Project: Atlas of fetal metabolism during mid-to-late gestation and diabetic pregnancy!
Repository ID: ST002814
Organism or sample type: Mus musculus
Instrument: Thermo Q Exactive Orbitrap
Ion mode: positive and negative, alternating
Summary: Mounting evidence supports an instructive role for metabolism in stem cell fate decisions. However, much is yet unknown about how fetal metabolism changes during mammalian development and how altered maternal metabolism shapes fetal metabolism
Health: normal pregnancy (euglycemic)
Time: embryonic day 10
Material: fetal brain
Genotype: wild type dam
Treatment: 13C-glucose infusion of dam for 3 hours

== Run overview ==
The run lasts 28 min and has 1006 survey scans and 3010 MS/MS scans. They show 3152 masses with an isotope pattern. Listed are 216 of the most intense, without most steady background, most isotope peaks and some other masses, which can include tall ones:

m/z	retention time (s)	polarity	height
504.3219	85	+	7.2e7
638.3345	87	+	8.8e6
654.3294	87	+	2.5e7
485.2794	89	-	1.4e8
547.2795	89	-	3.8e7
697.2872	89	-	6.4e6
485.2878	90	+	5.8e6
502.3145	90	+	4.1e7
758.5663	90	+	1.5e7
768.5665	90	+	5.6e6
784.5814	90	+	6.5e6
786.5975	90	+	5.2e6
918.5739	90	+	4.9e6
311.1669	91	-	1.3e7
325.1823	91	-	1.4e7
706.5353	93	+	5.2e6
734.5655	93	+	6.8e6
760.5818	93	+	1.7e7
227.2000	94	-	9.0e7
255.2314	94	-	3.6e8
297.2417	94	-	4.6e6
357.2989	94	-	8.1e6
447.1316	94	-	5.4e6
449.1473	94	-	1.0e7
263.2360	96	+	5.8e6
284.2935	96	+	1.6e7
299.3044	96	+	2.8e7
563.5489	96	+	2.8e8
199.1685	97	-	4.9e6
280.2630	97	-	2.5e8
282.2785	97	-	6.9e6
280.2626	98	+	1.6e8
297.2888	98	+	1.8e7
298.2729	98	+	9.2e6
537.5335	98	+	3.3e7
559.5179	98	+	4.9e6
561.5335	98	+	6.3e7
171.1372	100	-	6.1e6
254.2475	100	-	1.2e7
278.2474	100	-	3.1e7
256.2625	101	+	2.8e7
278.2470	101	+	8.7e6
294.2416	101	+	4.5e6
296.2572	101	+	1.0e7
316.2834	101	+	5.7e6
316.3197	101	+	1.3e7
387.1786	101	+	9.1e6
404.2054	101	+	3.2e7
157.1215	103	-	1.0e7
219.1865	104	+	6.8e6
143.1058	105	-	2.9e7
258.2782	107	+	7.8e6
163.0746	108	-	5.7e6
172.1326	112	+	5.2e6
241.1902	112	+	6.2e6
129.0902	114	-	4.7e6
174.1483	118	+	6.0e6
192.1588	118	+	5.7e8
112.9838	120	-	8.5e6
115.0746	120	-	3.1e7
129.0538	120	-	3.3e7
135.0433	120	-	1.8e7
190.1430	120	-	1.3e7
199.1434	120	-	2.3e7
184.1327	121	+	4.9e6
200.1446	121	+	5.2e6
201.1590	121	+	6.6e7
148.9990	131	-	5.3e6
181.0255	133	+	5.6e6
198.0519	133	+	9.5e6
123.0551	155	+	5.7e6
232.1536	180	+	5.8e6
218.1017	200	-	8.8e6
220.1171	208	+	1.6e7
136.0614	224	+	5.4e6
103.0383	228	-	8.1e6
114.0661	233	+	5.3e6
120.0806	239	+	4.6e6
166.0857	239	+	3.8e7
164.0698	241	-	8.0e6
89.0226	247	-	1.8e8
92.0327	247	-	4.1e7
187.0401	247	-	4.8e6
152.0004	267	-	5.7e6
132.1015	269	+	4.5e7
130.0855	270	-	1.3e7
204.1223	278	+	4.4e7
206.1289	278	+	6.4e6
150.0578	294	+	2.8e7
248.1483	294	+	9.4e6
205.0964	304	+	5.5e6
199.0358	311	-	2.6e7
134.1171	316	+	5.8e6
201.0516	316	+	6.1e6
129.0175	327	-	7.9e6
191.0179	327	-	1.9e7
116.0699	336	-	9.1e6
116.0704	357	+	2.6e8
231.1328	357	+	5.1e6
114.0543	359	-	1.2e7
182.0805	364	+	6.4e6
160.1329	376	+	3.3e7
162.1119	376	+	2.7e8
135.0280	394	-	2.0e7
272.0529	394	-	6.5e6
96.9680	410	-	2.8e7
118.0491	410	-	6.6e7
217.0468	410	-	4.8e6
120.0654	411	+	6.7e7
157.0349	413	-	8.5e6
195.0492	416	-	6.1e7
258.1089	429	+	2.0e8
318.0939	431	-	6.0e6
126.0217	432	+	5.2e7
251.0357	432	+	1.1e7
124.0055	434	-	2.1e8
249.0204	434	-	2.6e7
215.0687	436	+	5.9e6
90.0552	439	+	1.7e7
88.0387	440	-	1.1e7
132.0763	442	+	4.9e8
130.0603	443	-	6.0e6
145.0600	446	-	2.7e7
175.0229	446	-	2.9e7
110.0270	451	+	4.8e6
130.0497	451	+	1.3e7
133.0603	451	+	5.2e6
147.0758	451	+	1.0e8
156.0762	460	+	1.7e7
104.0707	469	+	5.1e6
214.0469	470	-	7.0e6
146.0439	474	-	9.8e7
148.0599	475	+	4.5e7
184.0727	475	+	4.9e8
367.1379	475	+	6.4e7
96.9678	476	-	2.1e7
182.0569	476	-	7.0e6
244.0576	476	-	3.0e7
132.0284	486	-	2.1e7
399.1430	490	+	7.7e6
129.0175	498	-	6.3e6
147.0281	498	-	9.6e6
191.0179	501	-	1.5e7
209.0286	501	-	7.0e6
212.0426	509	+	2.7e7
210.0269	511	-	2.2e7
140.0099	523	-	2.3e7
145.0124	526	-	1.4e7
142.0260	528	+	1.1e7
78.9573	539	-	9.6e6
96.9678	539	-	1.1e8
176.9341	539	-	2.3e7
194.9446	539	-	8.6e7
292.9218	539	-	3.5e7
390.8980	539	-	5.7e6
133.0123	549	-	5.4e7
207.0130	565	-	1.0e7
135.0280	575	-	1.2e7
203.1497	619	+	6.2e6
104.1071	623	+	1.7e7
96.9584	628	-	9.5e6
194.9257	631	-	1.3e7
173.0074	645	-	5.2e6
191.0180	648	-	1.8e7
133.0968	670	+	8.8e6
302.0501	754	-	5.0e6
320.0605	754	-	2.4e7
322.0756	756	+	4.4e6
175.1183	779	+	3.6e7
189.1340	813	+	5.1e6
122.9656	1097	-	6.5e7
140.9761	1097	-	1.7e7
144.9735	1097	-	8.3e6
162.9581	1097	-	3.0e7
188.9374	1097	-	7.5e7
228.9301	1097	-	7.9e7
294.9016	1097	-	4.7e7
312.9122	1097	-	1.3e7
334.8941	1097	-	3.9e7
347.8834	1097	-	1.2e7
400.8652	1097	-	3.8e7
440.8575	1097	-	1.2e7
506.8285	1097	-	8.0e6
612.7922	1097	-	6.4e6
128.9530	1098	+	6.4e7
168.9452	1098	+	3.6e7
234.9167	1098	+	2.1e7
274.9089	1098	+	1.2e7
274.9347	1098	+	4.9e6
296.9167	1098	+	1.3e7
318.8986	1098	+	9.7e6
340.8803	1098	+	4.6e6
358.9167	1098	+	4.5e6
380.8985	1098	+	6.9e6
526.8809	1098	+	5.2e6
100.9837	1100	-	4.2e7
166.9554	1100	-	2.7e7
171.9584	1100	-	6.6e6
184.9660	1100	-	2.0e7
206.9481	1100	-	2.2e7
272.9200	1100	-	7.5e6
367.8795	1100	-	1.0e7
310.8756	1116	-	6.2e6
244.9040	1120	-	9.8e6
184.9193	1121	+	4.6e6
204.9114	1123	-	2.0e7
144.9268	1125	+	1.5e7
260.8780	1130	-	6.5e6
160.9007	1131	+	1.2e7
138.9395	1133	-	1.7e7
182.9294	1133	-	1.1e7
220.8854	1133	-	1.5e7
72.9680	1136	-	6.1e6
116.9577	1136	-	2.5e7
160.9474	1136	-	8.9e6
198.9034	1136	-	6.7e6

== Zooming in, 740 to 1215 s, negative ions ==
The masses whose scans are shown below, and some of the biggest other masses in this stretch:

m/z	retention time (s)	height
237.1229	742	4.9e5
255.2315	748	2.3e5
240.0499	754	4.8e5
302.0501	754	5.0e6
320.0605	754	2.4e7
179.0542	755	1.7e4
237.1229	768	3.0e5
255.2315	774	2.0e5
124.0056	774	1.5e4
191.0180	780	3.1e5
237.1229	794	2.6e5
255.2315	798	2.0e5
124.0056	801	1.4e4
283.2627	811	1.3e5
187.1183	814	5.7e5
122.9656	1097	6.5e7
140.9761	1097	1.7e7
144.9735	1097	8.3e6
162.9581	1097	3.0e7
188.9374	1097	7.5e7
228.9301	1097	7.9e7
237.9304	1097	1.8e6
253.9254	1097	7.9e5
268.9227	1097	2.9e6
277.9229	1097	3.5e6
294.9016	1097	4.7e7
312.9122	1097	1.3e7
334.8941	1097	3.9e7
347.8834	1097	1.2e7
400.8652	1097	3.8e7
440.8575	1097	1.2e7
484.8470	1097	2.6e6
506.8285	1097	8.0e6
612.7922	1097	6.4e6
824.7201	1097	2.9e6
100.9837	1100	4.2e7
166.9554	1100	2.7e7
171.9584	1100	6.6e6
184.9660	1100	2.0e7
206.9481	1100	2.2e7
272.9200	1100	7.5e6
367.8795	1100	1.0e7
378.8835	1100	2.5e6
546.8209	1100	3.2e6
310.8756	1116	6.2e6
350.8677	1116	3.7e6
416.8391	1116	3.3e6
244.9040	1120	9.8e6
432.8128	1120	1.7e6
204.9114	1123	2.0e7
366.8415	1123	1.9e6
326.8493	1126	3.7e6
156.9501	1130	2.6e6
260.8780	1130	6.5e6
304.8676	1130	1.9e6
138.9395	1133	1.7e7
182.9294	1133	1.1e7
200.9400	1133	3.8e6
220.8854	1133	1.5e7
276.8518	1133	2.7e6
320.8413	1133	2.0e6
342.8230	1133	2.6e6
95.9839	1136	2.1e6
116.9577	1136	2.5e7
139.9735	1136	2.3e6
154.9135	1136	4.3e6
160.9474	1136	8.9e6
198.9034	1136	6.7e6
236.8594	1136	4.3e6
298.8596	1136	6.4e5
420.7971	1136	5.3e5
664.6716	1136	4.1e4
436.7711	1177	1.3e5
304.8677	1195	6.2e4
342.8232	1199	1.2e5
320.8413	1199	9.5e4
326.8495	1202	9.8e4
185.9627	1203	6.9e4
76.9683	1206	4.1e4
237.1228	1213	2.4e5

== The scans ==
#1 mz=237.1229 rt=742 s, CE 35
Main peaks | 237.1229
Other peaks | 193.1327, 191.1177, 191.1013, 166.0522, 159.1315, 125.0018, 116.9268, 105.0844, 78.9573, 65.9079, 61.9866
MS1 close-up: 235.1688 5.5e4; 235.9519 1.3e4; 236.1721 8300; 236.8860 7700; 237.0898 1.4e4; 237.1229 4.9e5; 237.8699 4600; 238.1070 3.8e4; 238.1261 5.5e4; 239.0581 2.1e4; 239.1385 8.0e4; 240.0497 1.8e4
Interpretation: Best ion formula, uncertain: C12H17N2O3-. This scan alone may not settle the call.

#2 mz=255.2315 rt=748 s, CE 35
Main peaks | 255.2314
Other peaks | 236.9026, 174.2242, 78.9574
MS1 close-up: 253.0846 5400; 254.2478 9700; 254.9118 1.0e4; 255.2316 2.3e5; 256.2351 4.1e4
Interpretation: Best ion formula, uncertain: C16H31O2-.

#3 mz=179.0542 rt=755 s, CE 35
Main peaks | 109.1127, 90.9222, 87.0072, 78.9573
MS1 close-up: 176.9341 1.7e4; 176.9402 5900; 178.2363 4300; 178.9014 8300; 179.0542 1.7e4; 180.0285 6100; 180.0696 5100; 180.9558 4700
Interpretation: Best ion formula, uncertain: C6H11O6-. This scan alone may not settle the call. Much of the strong signal is not assigned to this ion.

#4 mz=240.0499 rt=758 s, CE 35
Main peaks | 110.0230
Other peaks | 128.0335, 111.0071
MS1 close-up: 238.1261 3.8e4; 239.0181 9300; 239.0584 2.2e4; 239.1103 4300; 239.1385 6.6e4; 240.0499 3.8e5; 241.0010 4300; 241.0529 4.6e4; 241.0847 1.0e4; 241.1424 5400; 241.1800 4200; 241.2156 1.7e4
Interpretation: The ion is C10H10NO6-. This scan alone may not settle the call.

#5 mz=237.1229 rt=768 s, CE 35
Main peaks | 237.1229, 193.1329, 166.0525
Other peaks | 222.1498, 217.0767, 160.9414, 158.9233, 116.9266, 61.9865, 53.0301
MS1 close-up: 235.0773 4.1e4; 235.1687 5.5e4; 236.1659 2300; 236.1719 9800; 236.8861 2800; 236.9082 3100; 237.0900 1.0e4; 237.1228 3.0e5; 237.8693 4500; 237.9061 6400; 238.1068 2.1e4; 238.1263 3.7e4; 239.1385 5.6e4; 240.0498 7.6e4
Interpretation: Best ion formula, uncertain: C12H17N2O3-. This scan alone may not settle the call.

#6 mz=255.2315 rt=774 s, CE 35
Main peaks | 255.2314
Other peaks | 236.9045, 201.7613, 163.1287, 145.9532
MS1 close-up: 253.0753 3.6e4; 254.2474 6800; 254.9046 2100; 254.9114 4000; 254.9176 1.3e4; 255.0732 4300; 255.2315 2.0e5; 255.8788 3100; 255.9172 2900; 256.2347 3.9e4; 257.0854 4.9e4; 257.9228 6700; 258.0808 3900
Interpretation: Best ion formula, uncertain: C16H31O2-.

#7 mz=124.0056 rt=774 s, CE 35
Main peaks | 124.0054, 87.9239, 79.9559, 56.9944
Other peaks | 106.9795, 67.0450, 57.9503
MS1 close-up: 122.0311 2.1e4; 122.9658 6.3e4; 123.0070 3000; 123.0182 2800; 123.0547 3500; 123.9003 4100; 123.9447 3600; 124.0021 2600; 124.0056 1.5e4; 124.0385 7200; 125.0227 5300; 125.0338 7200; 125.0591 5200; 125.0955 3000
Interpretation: Likely inorganic or metal-containing ion. The spectrum may be mixed.

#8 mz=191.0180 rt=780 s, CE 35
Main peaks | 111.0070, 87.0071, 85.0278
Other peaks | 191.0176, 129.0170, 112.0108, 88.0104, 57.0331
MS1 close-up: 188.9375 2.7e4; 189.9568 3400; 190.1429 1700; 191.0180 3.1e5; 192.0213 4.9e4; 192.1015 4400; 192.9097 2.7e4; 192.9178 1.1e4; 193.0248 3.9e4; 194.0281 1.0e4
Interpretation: The ion is C6H7O7-. This scan alone may not settle the call. Much of the strong signal is not assigned to this ion.

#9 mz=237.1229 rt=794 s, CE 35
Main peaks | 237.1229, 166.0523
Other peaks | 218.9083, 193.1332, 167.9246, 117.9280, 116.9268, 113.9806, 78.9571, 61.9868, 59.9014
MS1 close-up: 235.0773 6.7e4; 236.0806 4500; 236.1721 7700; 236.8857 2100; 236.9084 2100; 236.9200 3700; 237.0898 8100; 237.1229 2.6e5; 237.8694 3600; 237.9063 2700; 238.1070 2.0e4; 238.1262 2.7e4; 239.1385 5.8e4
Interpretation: Best ion formula, uncertain: C12H17N2O3-. This scan alone may not settle the call.

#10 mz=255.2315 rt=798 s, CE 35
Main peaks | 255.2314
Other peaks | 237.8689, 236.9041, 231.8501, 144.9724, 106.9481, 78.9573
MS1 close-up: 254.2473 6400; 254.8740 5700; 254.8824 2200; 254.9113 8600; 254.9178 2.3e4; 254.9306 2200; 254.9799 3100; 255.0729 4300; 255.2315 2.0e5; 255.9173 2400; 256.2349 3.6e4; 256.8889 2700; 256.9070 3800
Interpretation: The ion is C16H31O2-. This scan alone may not settle the call.

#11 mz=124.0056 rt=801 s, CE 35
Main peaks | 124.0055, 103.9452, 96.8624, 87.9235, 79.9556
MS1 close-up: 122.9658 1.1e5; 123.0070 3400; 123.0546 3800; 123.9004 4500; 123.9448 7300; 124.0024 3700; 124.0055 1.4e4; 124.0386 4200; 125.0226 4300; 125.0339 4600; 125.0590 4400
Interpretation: Likely inorganic or metal-containing ion. The spectrum may be mixed.

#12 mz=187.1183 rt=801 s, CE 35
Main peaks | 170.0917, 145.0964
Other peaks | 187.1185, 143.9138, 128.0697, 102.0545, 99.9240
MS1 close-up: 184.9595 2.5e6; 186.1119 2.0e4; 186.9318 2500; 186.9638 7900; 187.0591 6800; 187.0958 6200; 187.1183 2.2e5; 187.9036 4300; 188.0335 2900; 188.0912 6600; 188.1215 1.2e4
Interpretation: [M-H]- of C7H16N4O2; best candidate, uncertain: Homoarginine, N=C(N)NCCCCC(N)C(=O)O. Much of the strong signal is not assigned to this ion.

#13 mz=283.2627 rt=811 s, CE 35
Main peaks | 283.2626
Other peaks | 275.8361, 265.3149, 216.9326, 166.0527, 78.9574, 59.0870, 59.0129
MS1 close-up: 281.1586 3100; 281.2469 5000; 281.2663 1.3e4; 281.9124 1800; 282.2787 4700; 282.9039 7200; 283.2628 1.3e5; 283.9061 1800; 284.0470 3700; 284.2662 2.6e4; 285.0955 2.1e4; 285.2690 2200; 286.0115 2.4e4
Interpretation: Likely formula C18H36O2 ([M-H]-, ion C18H35O2-).

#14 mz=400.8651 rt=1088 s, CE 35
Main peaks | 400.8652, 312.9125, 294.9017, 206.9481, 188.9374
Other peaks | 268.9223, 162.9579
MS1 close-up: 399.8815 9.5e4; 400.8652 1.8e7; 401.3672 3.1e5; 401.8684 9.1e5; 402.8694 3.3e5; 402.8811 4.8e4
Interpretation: Likely inorganic or metal-containing ion.

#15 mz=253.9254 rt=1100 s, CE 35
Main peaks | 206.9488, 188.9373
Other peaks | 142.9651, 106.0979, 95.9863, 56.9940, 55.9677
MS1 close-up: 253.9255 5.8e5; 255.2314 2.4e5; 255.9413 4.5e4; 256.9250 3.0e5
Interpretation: Likely inorganic or metal-containing ion.

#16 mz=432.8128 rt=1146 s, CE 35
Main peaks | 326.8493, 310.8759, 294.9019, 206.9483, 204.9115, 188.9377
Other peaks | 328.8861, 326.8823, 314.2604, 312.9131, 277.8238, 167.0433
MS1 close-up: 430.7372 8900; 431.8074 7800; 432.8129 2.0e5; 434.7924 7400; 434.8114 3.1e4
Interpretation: Likely inorganic or metal-containing ion.

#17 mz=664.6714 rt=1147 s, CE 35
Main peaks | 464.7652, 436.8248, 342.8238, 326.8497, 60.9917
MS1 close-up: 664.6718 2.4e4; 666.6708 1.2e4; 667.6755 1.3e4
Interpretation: Likely inorganic or metal-containing ion.

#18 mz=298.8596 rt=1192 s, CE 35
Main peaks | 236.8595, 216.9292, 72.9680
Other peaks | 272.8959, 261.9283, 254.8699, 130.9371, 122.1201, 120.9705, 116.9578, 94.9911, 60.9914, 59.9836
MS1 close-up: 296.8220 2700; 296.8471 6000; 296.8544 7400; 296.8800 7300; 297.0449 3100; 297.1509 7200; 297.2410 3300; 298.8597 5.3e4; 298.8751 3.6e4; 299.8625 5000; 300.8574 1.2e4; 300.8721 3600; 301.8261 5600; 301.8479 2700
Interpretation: Likely inorganic or metal-containing ion.

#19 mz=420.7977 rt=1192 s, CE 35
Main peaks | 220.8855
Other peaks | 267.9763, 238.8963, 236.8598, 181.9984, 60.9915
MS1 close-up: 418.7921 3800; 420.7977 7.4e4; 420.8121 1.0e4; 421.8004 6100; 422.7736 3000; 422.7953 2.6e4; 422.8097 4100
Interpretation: Likely inorganic or metal-containing ion. This scan alone may not settle the call.

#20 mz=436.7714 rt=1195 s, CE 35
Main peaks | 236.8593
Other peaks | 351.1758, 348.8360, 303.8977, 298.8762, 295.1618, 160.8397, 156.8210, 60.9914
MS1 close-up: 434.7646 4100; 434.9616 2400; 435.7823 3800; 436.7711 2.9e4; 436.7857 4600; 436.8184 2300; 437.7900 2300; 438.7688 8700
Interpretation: Likely inorganic or metal-containing ion.

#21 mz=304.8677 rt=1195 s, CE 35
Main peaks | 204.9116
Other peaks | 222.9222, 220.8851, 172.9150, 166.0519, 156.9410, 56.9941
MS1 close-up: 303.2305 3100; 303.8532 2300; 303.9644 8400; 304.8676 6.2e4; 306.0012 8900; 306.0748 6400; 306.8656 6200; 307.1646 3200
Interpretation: Likely inorganic or metal-containing ion.

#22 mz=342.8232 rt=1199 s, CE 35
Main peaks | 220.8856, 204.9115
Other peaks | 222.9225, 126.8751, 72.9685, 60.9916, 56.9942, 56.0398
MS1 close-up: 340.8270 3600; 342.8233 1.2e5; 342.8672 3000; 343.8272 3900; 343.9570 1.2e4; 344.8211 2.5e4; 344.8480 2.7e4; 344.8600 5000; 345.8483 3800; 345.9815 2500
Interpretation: Likely inorganic or metal-containing ion.

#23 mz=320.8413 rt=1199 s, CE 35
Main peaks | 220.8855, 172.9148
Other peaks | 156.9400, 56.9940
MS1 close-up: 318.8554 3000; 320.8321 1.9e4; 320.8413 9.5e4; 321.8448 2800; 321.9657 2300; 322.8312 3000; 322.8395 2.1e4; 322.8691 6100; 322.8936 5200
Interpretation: Likely inorganic or metal-containing ion.

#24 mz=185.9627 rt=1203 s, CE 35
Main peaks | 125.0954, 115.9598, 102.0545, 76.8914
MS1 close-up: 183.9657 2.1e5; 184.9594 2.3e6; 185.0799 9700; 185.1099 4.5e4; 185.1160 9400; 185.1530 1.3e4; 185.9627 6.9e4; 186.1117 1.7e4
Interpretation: Likely inorganic or metal-containing ion. This scan alone may not settle the call.

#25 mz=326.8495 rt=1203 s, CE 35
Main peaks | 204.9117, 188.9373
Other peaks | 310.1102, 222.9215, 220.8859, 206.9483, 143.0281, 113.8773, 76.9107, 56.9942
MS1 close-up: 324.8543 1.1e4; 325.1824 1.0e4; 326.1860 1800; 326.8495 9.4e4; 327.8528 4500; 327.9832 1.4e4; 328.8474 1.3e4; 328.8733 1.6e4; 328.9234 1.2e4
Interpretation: Likely inorganic or metal-containing ion.

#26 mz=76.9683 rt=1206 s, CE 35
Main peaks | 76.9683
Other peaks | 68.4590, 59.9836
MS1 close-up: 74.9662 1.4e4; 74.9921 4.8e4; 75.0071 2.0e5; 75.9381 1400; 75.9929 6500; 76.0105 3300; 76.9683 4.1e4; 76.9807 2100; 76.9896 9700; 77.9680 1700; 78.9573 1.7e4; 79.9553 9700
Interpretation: Likely inorganic or metal-containing ion. This scan alone may not settle the call.

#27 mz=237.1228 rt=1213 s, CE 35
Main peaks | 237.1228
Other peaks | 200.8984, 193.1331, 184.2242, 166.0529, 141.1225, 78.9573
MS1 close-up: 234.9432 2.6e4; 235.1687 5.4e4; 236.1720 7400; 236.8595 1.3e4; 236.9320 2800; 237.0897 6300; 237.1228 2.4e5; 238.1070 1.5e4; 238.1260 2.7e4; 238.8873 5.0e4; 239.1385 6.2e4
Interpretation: Best ion formula, uncertain: C12H17N2O3-. This scan alone may not settle the call.

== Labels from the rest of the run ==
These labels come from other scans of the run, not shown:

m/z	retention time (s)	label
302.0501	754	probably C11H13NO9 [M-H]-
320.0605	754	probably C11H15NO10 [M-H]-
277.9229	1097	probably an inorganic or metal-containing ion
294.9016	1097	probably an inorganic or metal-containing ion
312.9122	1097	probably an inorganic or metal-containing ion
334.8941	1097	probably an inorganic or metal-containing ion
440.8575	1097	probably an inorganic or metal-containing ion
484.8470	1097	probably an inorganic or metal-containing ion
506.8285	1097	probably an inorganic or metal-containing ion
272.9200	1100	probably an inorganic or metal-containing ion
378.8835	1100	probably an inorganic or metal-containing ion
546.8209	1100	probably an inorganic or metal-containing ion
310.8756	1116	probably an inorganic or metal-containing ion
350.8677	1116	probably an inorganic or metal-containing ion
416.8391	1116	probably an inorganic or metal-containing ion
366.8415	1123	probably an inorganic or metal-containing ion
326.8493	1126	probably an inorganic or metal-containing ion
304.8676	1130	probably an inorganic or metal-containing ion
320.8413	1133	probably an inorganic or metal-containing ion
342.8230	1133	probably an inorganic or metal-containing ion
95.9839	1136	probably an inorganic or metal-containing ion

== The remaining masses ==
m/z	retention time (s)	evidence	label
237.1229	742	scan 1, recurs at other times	tentatively C12H17N2O3- (perhaps background, or a peak's tail)
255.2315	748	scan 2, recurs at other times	tentatively C16H31O2- (perhaps background, or a peak's tail)
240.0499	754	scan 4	probably C10H10NO6-
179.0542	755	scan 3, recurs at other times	tentatively C6H11O6- (the spectrum may be mixed) (perhaps background, or a peak's tail)
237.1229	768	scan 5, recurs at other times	tentatively C12H17N2O3- (perhaps background, or a peak's tail)
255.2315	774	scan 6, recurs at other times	tentatively C16H31O2- (perhaps background, or a peak's tail)
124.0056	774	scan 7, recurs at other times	probably an inorganic or metal-containing ion (perhaps background, or a peak's tail)
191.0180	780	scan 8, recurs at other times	probably C6H7O7- (the spectrum may be mixed) (perhaps background, or a peak's tail)
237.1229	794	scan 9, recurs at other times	tentatively C12H17N2O3- (perhaps background, or a peak's tail)
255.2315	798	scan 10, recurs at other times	probably C16H31O2- (perhaps background, or a peak's tail)
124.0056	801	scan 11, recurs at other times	probably an inorganic or metal-containing ion (perhaps background, or a peak's tail)
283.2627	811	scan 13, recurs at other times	probably C18H36O2 [M-H]- (perhaps background, or a peak's tail)
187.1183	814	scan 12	tentatively Homoarginine, C7H16N4O2 [M-H]- (the spectrum may be mixed)
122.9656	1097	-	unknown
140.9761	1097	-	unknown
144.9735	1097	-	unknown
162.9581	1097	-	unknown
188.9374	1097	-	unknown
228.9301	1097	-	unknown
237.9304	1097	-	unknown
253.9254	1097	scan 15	probably an inorganic or metal-containing ion
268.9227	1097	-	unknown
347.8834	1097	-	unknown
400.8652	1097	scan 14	probably an inorganic or metal-containing ion
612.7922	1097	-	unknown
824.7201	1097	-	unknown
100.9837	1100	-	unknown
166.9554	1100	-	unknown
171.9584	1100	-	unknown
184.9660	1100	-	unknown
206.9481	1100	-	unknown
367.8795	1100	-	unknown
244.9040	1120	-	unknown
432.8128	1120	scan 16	probably an inorganic or metal-containing ion
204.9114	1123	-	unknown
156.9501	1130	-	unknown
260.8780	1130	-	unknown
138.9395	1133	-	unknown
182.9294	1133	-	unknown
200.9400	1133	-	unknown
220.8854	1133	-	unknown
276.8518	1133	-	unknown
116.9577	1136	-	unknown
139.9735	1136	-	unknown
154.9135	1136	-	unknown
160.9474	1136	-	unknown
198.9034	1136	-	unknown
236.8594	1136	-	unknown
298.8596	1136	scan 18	probably an inorganic or metal-containing ion
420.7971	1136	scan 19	probably an inorganic or metal-containing ion
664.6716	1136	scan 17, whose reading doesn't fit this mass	unknown
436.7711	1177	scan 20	probably an inorganic or metal-containing ion
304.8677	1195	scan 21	probably an inorganic or metal-containing ion
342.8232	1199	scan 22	probably an inorganic or metal-containing ion
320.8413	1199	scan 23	probably an inorganic or metal-containing ion
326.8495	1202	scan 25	probably an inorganic or metal-containing ion
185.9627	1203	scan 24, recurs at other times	probably an inorganic or metal-containing ion (perhaps background, or a peak's tail)
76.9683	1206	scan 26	probably an inorganic or metal-containing ion
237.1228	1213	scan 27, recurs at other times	tentatively C12H17N2O3- (perhaps background, or a peak's tail)